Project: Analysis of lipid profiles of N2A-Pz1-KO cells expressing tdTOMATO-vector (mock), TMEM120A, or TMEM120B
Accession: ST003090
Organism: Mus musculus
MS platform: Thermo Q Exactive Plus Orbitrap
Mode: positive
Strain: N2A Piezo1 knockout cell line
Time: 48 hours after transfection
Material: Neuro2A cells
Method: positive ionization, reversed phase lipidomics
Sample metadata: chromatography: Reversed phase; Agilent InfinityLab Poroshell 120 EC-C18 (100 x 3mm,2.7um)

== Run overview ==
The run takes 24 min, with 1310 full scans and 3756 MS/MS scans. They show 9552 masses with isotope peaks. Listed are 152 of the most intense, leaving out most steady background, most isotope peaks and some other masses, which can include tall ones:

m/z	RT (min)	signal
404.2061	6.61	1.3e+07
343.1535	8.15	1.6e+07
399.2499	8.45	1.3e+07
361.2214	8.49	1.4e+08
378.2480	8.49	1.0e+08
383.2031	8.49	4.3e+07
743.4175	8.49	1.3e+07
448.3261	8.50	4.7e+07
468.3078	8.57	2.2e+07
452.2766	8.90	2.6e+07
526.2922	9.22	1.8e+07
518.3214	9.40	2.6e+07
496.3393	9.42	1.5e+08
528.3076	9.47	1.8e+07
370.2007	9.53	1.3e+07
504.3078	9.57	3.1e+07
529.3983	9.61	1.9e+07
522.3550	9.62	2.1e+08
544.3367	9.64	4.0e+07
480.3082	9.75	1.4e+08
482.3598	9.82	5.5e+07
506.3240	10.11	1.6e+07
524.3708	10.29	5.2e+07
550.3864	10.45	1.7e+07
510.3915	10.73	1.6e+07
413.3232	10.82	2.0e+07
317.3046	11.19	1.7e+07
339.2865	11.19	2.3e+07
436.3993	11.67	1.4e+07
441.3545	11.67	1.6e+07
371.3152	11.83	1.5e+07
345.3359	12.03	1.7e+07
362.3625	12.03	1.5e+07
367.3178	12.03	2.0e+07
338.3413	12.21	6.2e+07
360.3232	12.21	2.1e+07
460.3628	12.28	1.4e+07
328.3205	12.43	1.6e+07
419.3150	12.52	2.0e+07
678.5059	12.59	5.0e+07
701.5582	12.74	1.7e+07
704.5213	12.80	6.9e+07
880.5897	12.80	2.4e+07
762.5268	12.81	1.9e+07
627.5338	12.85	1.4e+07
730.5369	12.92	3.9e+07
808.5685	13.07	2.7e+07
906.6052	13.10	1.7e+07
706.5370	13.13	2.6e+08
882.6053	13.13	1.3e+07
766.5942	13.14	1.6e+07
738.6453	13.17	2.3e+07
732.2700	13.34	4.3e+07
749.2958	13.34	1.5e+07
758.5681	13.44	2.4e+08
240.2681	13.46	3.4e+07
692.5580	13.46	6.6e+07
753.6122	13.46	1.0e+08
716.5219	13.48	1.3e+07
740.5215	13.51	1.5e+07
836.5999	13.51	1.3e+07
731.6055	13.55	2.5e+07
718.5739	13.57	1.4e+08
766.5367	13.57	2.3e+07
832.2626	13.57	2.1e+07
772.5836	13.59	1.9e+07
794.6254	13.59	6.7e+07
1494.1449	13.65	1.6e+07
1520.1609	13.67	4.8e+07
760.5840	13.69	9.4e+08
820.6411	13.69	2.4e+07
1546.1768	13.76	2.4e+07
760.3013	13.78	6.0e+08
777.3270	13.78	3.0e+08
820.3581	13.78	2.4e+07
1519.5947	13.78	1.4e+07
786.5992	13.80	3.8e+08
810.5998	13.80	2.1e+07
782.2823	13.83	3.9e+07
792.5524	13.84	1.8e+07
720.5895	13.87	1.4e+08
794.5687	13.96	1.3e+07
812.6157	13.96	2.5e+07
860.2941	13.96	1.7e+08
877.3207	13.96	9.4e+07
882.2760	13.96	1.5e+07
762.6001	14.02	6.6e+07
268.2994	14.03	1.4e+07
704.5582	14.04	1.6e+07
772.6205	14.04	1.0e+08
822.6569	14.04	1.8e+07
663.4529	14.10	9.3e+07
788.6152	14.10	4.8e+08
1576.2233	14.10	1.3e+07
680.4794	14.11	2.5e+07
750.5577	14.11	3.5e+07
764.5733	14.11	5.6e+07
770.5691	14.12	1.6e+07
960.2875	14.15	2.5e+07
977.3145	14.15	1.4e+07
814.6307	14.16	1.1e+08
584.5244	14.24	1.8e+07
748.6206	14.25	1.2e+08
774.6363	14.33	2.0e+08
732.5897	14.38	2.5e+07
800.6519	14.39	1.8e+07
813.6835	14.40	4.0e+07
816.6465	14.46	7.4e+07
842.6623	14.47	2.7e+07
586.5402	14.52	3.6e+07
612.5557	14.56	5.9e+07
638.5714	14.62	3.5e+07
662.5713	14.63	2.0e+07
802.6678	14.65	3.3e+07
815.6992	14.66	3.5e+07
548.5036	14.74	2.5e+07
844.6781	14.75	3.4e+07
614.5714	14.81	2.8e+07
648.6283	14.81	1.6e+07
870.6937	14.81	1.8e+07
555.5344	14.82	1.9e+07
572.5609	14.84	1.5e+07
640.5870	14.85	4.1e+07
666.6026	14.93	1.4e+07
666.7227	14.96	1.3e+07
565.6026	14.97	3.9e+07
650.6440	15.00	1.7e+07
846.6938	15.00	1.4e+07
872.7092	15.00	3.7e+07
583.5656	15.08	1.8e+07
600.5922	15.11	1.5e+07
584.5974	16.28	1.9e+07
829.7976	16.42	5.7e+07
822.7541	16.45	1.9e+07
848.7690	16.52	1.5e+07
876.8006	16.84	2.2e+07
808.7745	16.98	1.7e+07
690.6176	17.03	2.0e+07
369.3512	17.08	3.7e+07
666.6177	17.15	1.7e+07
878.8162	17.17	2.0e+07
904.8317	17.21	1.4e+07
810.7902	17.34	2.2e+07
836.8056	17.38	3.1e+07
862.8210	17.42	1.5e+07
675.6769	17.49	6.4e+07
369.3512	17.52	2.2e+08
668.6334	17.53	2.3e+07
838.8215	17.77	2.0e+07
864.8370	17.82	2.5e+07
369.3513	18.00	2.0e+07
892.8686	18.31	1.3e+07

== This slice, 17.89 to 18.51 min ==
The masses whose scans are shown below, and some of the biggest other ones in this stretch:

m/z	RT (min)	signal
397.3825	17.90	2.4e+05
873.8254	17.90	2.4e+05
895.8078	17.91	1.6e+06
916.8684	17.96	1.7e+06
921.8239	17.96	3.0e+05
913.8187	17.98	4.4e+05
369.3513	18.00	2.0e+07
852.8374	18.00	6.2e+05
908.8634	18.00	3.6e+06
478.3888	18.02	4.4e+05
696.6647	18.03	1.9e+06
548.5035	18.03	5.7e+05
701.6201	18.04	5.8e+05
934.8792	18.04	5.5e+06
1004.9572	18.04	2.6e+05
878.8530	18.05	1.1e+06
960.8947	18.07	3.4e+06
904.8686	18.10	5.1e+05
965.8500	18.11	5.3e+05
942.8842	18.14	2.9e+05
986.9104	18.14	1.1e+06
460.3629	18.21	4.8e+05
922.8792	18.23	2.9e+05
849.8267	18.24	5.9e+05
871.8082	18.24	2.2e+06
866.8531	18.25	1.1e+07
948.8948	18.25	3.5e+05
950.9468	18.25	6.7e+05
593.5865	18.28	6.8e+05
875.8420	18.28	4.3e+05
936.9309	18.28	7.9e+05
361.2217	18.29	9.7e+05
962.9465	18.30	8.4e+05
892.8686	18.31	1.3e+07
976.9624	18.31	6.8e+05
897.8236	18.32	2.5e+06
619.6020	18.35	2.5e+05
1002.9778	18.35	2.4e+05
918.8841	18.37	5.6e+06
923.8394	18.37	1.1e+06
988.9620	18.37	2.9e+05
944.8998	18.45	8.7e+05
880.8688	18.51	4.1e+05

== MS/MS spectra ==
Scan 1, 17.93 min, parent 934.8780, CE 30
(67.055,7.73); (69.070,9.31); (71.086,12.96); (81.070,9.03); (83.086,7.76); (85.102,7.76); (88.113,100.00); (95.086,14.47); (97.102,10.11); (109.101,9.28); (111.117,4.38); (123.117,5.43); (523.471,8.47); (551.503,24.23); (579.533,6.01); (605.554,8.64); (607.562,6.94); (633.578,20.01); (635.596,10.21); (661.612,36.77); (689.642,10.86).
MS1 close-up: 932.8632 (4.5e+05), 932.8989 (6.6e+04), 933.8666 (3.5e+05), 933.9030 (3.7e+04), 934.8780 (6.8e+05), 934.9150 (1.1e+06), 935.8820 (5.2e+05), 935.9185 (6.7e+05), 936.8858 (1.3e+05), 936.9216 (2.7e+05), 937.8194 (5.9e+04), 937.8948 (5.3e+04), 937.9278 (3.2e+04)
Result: Ion formula C59H116NO6+; adduct and structure open. Likely class: Glycerolipids.
Annotated peaks:
- 123.117 = C9H15+
- 111.117 = C8H15+
- 109.101 = C8H13+
- 97.102 = C7H13+
- 95.086 = C7H11+
- 85.102 = C6H13+
- 83.086 = C6H11+
- 81.070 = C6H9+
- 71.086 = C5H11+
- 69.070 = C5H9+
- 67.055 = C5H7+

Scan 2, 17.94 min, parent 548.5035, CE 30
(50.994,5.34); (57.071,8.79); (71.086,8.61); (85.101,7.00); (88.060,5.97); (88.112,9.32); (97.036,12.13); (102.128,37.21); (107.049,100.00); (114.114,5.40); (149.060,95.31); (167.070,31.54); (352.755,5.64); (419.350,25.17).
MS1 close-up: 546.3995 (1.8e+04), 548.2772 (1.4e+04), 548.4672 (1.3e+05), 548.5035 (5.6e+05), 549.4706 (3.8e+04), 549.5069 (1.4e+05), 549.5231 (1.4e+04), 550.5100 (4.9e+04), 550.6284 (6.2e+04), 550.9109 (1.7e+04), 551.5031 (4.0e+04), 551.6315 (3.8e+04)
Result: Ion formula C35H66NO3+; adduct and structure open. Likely class: Fatty Acyls.
Annotated peaks:
- 167.070 = C9H11O3+
- 149.060 = C9H9O2+
- 107.049 = C7H7O+
- 85.101 = C6H13+
- 71.086 = C5H11+
- 57.071 = C4H9+

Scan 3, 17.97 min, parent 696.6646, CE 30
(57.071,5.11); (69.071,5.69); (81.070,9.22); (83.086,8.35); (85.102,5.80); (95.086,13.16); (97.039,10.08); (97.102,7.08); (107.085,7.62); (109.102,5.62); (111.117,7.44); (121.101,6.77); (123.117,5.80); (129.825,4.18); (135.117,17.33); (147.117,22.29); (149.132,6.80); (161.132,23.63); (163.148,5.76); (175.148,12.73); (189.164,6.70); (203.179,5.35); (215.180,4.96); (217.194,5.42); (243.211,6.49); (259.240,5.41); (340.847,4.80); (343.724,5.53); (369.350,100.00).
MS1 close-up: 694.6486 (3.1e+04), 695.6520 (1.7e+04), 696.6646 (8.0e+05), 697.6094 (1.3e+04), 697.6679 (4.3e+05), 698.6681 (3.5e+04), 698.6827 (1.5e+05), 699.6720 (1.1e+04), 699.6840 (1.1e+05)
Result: CE 20:1, C47H82O2, [M+NH4]+; cholesteryl ester by its class-specific fragments. The chain is known only by its carbons and double bonds.
Annotated peaks:
- 243.211 = C18H27+
- 215.180 = C16H23+
- 189.164 = C14H21+
- 175.148 = C13H19+
- 163.148 = C12H19+
- 161.132 = C12H17+
- 149.132 = C11H17+
- 147.117 = C11H15+
- 135.117 = C10H15+
- 123.117 = C9H15+
- 121.101 = C9H13+
- 111.117 = C8H15+
- 109.102 = C8H13+
- 107.085 = C8H11+
- 97.102 = C7H13+
- 95.086 = C7H11+
- 85.102 = C6H13+
- 83.086 = C6H11+
- 81.070 = C6H9+
- 69.071 = C5H9+
- 57.071 = C4H9+

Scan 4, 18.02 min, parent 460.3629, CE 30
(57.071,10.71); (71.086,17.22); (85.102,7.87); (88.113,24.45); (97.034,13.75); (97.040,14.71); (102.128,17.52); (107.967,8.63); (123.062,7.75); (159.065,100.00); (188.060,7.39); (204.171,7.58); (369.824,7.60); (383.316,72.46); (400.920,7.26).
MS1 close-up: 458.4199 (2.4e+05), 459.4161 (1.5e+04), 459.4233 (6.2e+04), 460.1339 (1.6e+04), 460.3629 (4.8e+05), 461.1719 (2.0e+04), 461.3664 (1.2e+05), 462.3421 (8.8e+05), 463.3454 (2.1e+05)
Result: Ion formula C25H50NO6+; adduct and structure open. Likely class: Glycerolipids.
Annotated peaks:
- 383.316 = C23H43O4+ (C2H7NO2 lost)
- 159.065 = C7H11O4+
- 85.102 = C6H13+
- 71.086 = C5H11+
- 57.071 = C4H9+

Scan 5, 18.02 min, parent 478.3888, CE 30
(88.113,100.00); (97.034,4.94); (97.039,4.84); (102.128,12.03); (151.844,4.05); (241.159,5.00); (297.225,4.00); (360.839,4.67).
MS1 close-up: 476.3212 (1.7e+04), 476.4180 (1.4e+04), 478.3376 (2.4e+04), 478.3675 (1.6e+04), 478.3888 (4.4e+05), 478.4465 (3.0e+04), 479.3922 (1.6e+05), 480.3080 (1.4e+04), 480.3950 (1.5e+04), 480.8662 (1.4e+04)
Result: Tentative composition C29H52NO4+.
Annotated peaks:
- 241.159 = C17H21O+
- 102.128 = C6H16N+
- 88.113 = C5H14N+

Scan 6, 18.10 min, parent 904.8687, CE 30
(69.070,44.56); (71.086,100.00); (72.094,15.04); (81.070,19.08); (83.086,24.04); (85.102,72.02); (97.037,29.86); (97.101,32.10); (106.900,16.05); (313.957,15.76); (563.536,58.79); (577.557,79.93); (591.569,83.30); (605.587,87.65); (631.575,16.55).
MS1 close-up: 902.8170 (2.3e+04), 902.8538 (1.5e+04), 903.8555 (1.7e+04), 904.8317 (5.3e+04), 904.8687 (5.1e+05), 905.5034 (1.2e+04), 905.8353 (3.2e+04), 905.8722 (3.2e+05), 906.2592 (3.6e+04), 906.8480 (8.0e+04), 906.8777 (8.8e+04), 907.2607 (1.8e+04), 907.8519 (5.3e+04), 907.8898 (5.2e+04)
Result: Ion C58H114NO5+, likely [M+NH4]+ of C58H110O5; structure open.
Annotated peaks:
- 605.587 = C40H77O3+
- 577.557 = C38H73O3+
- 97.101 = C7H13+
- 85.102 = C6H13+
- 83.086 = C6H11+
- 81.070 = C6H9+
- 71.086 = C5H11+
- 69.070 = C5H9+

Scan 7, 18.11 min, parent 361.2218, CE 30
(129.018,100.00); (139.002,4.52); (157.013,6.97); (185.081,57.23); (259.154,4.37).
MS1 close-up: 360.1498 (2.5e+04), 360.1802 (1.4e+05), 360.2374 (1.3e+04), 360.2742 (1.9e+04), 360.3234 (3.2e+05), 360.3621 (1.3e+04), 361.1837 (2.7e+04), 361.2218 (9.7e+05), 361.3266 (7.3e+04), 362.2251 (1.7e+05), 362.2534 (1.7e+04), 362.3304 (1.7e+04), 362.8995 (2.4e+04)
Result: C18H32O7, seen as [M+H]+. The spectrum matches Tributyl citrate, CCCCOC(=O)CC(O)(CC(=O)OCCCC)C(=O)OCCCC (MSI level 2). Isomers are not excluded. Belongs to Organic acids and derivatives > Carboxylic acids and derivatives.
Annotated peaks:
- 185.081 = C9H13O4+
- 157.013 = C6H5O5+
- 129.018 = C5H5O4+

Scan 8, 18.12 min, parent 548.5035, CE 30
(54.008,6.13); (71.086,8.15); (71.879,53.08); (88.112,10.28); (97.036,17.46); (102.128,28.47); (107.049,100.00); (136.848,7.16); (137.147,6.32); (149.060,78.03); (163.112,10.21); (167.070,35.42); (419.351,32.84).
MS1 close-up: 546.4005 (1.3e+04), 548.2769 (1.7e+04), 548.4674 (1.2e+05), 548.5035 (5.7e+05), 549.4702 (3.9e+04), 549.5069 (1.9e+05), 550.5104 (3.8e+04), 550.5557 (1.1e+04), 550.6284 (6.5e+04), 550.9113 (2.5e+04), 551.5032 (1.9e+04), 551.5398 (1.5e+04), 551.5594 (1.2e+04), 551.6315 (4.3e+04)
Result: Ion formula C35H66NO3+; adduct and structure open. Likely class: Fatty Acyls.
Annotated peaks:
- 167.070 = C9H11O3+
- 163.112 = C11H15O+
- 149.060 = C9H9O2+
- 107.049 = C7H7O+
- 71.086 = C5H11+

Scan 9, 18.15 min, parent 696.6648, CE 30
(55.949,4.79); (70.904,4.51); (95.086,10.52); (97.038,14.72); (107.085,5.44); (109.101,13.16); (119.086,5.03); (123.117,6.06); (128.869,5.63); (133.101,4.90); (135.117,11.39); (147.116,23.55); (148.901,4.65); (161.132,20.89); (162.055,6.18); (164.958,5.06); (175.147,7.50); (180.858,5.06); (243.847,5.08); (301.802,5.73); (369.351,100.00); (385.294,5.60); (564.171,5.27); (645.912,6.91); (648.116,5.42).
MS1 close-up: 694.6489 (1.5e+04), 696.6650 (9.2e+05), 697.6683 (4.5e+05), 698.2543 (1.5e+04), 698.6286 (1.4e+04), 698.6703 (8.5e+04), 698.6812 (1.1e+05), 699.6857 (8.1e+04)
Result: Level 3: CE 20:1 | C47H82O2 | [M+NH4]+. The chain is known only by its carbons and double bonds.
Annotated peaks:
- 162.055 = C9H8NO2+
- 161.132 = C12H17+
- 147.116 = C11H15+
- 135.117 = C10H15+
- 133.101 = C10H13+
- 123.117 = C9H15+
- 119.086 = C9H11+
- 109.101 = C8H13+
- 107.085 = C8H11+
- 95.086 = C7H11+

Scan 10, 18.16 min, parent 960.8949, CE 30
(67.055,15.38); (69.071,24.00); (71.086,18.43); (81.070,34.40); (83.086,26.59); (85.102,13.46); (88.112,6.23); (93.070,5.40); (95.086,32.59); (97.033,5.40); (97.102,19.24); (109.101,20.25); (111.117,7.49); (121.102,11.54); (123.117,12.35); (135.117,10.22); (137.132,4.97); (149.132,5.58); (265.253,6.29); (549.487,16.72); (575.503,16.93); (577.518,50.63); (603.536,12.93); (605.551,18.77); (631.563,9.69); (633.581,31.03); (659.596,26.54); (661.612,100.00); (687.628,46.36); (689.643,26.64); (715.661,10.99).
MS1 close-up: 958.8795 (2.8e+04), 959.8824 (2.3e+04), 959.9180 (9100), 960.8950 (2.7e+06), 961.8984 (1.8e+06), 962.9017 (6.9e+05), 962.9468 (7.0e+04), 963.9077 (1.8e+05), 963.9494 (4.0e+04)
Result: [M+NH4]+ of TG 58:2, C61H114O6 (rule-based lipid annotation). Sum composition; the individual chains are not resolved.
Annotated peaks:
- 715.661 = C47H87O4+
- 605.551 = C39H73O4+
- 603.536 = C39H71O4+
- 265.253 = C18H33O+
- 149.132 = C11H17+
- 137.132 = C10H17+
- 135.117 = C10H15+
- 123.117 = C9H15+
- 121.102 = C9H13+
- 111.117 = C8H15+
- 109.101 = C8H13+
- 97.102 = C7H13+
- 95.086 = C7H11+
- 93.070 = C7H9+
- 88.112 = C5H14N+
- 85.102 = C6H13+
- 83.086 = C6H11+
- 81.070 = C6H9+
- 71.086 = C5H11+
- 69.071 = C5H9+
- 67.055 = C5H7+

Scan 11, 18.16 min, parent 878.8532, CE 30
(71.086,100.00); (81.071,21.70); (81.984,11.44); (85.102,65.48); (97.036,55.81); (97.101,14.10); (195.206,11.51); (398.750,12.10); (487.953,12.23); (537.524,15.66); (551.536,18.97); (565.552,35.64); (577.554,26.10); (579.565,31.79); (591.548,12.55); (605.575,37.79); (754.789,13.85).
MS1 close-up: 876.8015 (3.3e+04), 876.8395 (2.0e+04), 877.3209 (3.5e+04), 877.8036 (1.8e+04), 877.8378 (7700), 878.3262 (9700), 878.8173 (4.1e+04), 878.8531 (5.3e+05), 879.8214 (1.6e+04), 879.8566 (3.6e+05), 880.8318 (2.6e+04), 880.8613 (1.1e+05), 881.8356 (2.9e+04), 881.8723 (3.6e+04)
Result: Tentative composition C56H112NO5+. This scan alone may not settle the call.
Annotated peaks:
- 537.524 = C35H69O3+
- 97.101 = C7H13+
- 85.102 = C6H13+
- 81.071 = C6H9+
- 71.086 = C5H11+

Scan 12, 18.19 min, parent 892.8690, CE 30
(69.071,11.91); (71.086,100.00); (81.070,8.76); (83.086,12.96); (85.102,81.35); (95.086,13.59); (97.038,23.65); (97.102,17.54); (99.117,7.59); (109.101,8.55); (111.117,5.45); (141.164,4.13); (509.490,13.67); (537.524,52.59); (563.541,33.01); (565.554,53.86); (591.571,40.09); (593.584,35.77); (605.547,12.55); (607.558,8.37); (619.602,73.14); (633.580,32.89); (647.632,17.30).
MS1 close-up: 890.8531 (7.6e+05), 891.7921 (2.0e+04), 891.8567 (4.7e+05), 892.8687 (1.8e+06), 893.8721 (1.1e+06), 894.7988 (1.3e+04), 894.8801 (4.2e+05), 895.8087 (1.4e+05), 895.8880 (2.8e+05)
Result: Tentative composition C57H114NO5+.
Annotated peaks:
- 619.602 = C41H79O3+
- 591.571 = C39H75O3+
- 563.541 = C37H71O3+
- 537.524 = C35H69O3+
- 141.164 = C10H21+
- 111.117 = C8H15+
- 109.101 = C8H13+
- 99.117 = C7H15+
- 97.102 = C7H13+
- 95.086 = C7H11+
- 85.102 = C6H13+
- 83.086 = C6H11+
- 81.070 = C6H9+
- 71.086 = C5H11+
- 69.071 = C5H9+

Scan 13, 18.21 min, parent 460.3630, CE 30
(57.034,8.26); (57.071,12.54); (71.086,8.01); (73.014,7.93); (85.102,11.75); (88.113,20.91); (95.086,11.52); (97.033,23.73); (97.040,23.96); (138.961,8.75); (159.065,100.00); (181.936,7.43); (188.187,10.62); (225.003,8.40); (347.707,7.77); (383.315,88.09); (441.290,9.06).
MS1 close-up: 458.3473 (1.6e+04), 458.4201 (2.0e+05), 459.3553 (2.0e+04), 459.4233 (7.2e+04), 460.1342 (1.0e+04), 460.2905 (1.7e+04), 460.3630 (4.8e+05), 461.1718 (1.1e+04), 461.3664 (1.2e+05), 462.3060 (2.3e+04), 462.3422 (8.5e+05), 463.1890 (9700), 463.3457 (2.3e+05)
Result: Ion formula C25H50NO6+; adduct and structure open. Likely class: Glycerolipids.
Annotated peaks:
- 159.065 = C7H11O4+
- 95.086 = C7H11+
- 85.102 = C6H13+
- 71.086 = C5H11+
- 57.071 = C4H9+
- 57.034 = C3H5O+

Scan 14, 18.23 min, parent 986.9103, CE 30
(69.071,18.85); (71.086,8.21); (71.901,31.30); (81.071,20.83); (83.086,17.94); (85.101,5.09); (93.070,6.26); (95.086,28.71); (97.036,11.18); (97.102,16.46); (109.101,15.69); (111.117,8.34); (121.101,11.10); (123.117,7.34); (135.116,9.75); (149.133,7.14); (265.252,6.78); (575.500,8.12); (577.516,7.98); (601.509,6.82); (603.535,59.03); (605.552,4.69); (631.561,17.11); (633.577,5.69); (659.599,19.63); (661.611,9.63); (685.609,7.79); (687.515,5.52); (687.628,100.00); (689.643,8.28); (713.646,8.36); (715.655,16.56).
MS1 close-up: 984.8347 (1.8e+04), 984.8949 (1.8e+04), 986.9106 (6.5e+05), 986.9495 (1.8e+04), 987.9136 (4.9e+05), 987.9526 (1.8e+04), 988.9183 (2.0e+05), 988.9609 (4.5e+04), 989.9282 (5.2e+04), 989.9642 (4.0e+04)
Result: Level 3: TG 60:3 | C63H116O6 | [M+NH4]+. Only the total of carbons and double bonds is known.
Annotated peaks:
- 713.646 = C47H85O4+
- 659.599 = C43H79O4+
- 605.552 = C39H73O4+
- 603.535 = C39H71O4+
- 149.133 = C11H17+
- 123.117 = C9H15+
- 121.101 = C9H13+
- 111.117 = C8H15+
- 109.101 = C8H13+
- 97.102 = C7H13+
- 95.086 = C7H11+
- 93.070 = C7H9+
- 85.101 = C6H13+
- 83.086 = C6H11+
- 81.071 = C6H9+
- 71.086 = C5H11+
- 69.071 = C5H9+

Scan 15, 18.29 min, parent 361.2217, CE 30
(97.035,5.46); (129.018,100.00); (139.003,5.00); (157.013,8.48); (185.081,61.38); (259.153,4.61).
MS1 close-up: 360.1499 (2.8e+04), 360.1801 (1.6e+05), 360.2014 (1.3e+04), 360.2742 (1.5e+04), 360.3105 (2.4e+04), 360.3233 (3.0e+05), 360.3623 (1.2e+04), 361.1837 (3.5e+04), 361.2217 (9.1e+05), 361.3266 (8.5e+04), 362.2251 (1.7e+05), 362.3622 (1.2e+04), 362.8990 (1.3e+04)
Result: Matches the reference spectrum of Tributyl citrate. Formula C18H32O7, ion [M+H]+, structure CCCCOC(=O)CC(O)(CC(=O)OCCCC)C(=O)OCCCC. A positional isomer or stereoisomer could give the same spectrum. Belongs to Organic acids and derivatives > Carboxylic acids and derivatives.
Annotated peaks:
- 185.081 = C9H13O4+
- 157.013 = C6H5O5+
- 129.018 = C5H5O4+

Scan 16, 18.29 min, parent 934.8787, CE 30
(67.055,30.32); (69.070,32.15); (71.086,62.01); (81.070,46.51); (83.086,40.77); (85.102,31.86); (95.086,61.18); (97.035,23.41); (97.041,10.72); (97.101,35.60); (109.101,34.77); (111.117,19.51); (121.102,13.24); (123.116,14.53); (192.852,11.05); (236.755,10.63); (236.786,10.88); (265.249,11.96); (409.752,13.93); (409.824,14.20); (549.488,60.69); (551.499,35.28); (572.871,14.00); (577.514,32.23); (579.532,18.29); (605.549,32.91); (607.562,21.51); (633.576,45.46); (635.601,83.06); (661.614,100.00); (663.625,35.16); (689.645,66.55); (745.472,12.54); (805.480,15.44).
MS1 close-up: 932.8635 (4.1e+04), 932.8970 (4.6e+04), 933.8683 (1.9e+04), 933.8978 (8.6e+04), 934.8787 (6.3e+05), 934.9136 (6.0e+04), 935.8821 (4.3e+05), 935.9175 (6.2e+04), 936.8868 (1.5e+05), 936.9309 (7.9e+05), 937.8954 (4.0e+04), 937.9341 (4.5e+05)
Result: [M+NH4]+ of TG 56:1, C59H112O6 (rule-based lipid annotation). Only the total of carbons and double bonds is known.
Annotated peaks:
- 689.645 = C45H85O4+
- 661.614 = C43H81O4+
- 635.601 = C41H79O4+
- 549.488 = C35H65O4+
- 123.116 = C9H15+
- 121.102 = C9H13+
- 111.117 = C8H15+
- 109.101 = C8H13+
- 97.101 = C7H13+
- 95.086 = C7H11+
- 85.102 = C6H13+
- 83.086 = C6H11+
- 81.070 = C6H9+
- 71.086 = C5H11+
- 69.070 = C5H9+
- 67.055 = C5H7+

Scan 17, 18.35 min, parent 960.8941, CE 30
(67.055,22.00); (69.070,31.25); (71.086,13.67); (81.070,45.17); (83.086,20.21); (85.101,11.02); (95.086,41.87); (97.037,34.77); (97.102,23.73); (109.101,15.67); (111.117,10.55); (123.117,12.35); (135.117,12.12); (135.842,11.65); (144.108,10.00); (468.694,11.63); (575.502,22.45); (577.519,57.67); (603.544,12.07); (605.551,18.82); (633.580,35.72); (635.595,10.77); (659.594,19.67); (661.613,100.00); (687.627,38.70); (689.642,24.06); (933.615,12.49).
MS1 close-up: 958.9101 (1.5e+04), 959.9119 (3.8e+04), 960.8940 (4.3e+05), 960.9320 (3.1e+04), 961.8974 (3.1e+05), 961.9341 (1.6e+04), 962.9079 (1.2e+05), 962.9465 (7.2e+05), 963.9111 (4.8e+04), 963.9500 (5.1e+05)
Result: Lipid: TG 58:2 (C61H114O6, [M+NH4]+). Sum composition; the individual chains are not resolved.
Annotated peaks:
- 661.613 = C43H81O4+
- 605.551 = C39H73O4+
- 577.519 = C37H69O4+
- 135.117 = C10H15+
- 123.117 = C9H15+
- 111.117 = C8H15+
- 109.101 = C8H13+
- 97.102 = C7H13+
- 95.086 = C7H11+
- 85.101 = C6H13+
- 83.086 = C6H11+
- 81.070 = C6H9+
- 71.086 = C5H11+
- 69.070 = C5H9+
- 67.055 = C5H7+

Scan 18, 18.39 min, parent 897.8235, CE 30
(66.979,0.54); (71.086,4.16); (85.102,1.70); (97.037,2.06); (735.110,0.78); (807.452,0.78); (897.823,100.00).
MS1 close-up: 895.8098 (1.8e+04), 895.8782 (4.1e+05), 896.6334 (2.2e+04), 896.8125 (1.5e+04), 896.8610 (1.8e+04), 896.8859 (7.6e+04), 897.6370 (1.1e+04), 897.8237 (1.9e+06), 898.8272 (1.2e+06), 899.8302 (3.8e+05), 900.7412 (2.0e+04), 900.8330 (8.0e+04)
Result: Comes out with scan 12, and together they fit one molecule, C57H110O5, as [M+NH4]+ there and [M+Na]+ here. That would make the ion C57H110NaO5+.
Annotated peaks:
- 897.823 = precursor
- 85.102 = C6H13+
- 71.086 = C5H11+
- 66.979 = CNaO2+

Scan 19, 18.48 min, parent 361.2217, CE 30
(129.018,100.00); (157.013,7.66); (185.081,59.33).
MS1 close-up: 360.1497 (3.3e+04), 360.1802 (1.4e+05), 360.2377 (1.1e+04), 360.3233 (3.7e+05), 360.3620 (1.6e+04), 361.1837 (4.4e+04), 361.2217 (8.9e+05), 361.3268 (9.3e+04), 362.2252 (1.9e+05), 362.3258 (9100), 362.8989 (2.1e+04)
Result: Level 2: Tributyl citrate | C18H32O7 | [M+H]+ | CCCCOC(=O)CC(O)(CC(=O)OCCCC)C(=O)OCCCC. (Organic acids and derivatives / Carboxylic acids and derivatives).
Annotated peaks:
- 185.081 = C9H13O4+
- 157.013 = C6H5O5+
- 129.018 = C5H5O4+

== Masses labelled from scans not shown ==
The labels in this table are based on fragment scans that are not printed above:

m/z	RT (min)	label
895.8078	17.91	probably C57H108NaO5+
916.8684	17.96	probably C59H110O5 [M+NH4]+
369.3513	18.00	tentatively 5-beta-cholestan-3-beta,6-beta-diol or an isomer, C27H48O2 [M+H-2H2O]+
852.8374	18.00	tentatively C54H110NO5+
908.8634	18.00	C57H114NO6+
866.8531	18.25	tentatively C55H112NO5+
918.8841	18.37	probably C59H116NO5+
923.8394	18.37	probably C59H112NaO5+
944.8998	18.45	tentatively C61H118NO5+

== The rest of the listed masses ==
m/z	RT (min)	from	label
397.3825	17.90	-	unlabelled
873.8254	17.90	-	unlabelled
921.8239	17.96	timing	probably [M+Na]+ of the molecule that gives 916.8684 (C59H110O5)
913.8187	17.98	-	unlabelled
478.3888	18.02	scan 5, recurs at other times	tentatively C29H52NO4+ (perhaps background, or a peak's tail)
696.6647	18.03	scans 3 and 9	CE 20:1, C47H82O2 [M+NH4]+
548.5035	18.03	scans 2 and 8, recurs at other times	C35H66NO3+ (perhaps background, or a peak's tail)
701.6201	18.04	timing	probably [M+Na]+ of the molecule that gives 696.6647 (CE 20:1)
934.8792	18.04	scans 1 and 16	TG 56:1, C59H112O6 [M+NH4]+
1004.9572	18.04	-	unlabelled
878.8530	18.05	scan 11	tentatively C56H112NO5+
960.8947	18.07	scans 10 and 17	TG 58:2, C61H114O6 [M+NH4]+
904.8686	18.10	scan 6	probably C58H110O5 [M+NH4]+
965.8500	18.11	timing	probably [M+Na]+ of the molecule that gives 960.8947 (TG 58:2)
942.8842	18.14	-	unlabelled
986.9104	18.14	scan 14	TG 60:3, C63H116O6 [M+NH4]+
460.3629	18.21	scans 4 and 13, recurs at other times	C25H50NO6+ (perhaps background, or a peak's tail)
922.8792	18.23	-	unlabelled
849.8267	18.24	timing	probably [M+H]+ of the molecule that gives 866.8531 (tentatively C55H108O5)
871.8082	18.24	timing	probably [M+Na]+ of the molecule that gives 866.8531 (tentatively C55H108O5)
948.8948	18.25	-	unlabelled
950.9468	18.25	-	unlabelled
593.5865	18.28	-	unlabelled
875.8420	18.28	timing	probably [M+H]+ of the molecule that gives 892.8686 (tentatively C57H110O5)
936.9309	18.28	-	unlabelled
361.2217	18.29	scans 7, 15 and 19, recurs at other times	putatively Tributyl citrate, C18H32O7 [M+H]+, usually a lab contaminant (perhaps background, or a peak's tail)
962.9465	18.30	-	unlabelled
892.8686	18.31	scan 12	tentatively C57H114NO5+, which with 875.8420, 897.8236 and 619.6020 fits [M+NH4]+ of C57H110O5
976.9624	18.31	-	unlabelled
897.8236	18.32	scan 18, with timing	probably [M+Na]+ of the molecule that gives 892.8686 (tentatively C57H110O5)
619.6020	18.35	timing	probably an in-source fragment of the molecule that gives 892.8686 (tentatively C57H110O5)
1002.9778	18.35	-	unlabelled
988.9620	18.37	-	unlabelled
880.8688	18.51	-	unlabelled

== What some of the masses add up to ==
- At 17.96 min, 2 masses probably come from one molecule, C59H110O5: 916.8684 [M+NH4]+ and 921.8239 [M+Na]+.
- At 18.03 min, 2 masses probably come from one molecule, CE 20:1 (C47H82O2): 696.6647 [M+NH4]+ and 701.6201 [M+Na]+.
- At 18.07 min, 2 masses probably come from one molecule, TG 58:2 (C61H114O6): 960.8947 [M+NH4]+ and 965.8500 [M+Na]+.
- At 18.25 min, 3 masses probably come from one molecule, C55H108O5: 866.8531 [M+NH4]+, 849.8267 [M+H]+ and 871.8082 [M+Na]+.
- At 18.31 min, 4 masses probably come from one molecule, C57H110O5: 892.8686 [M+NH4]+, 875.8420 [M+H]+, 897.8236 [M+Na]+ and 619.6020 fragment.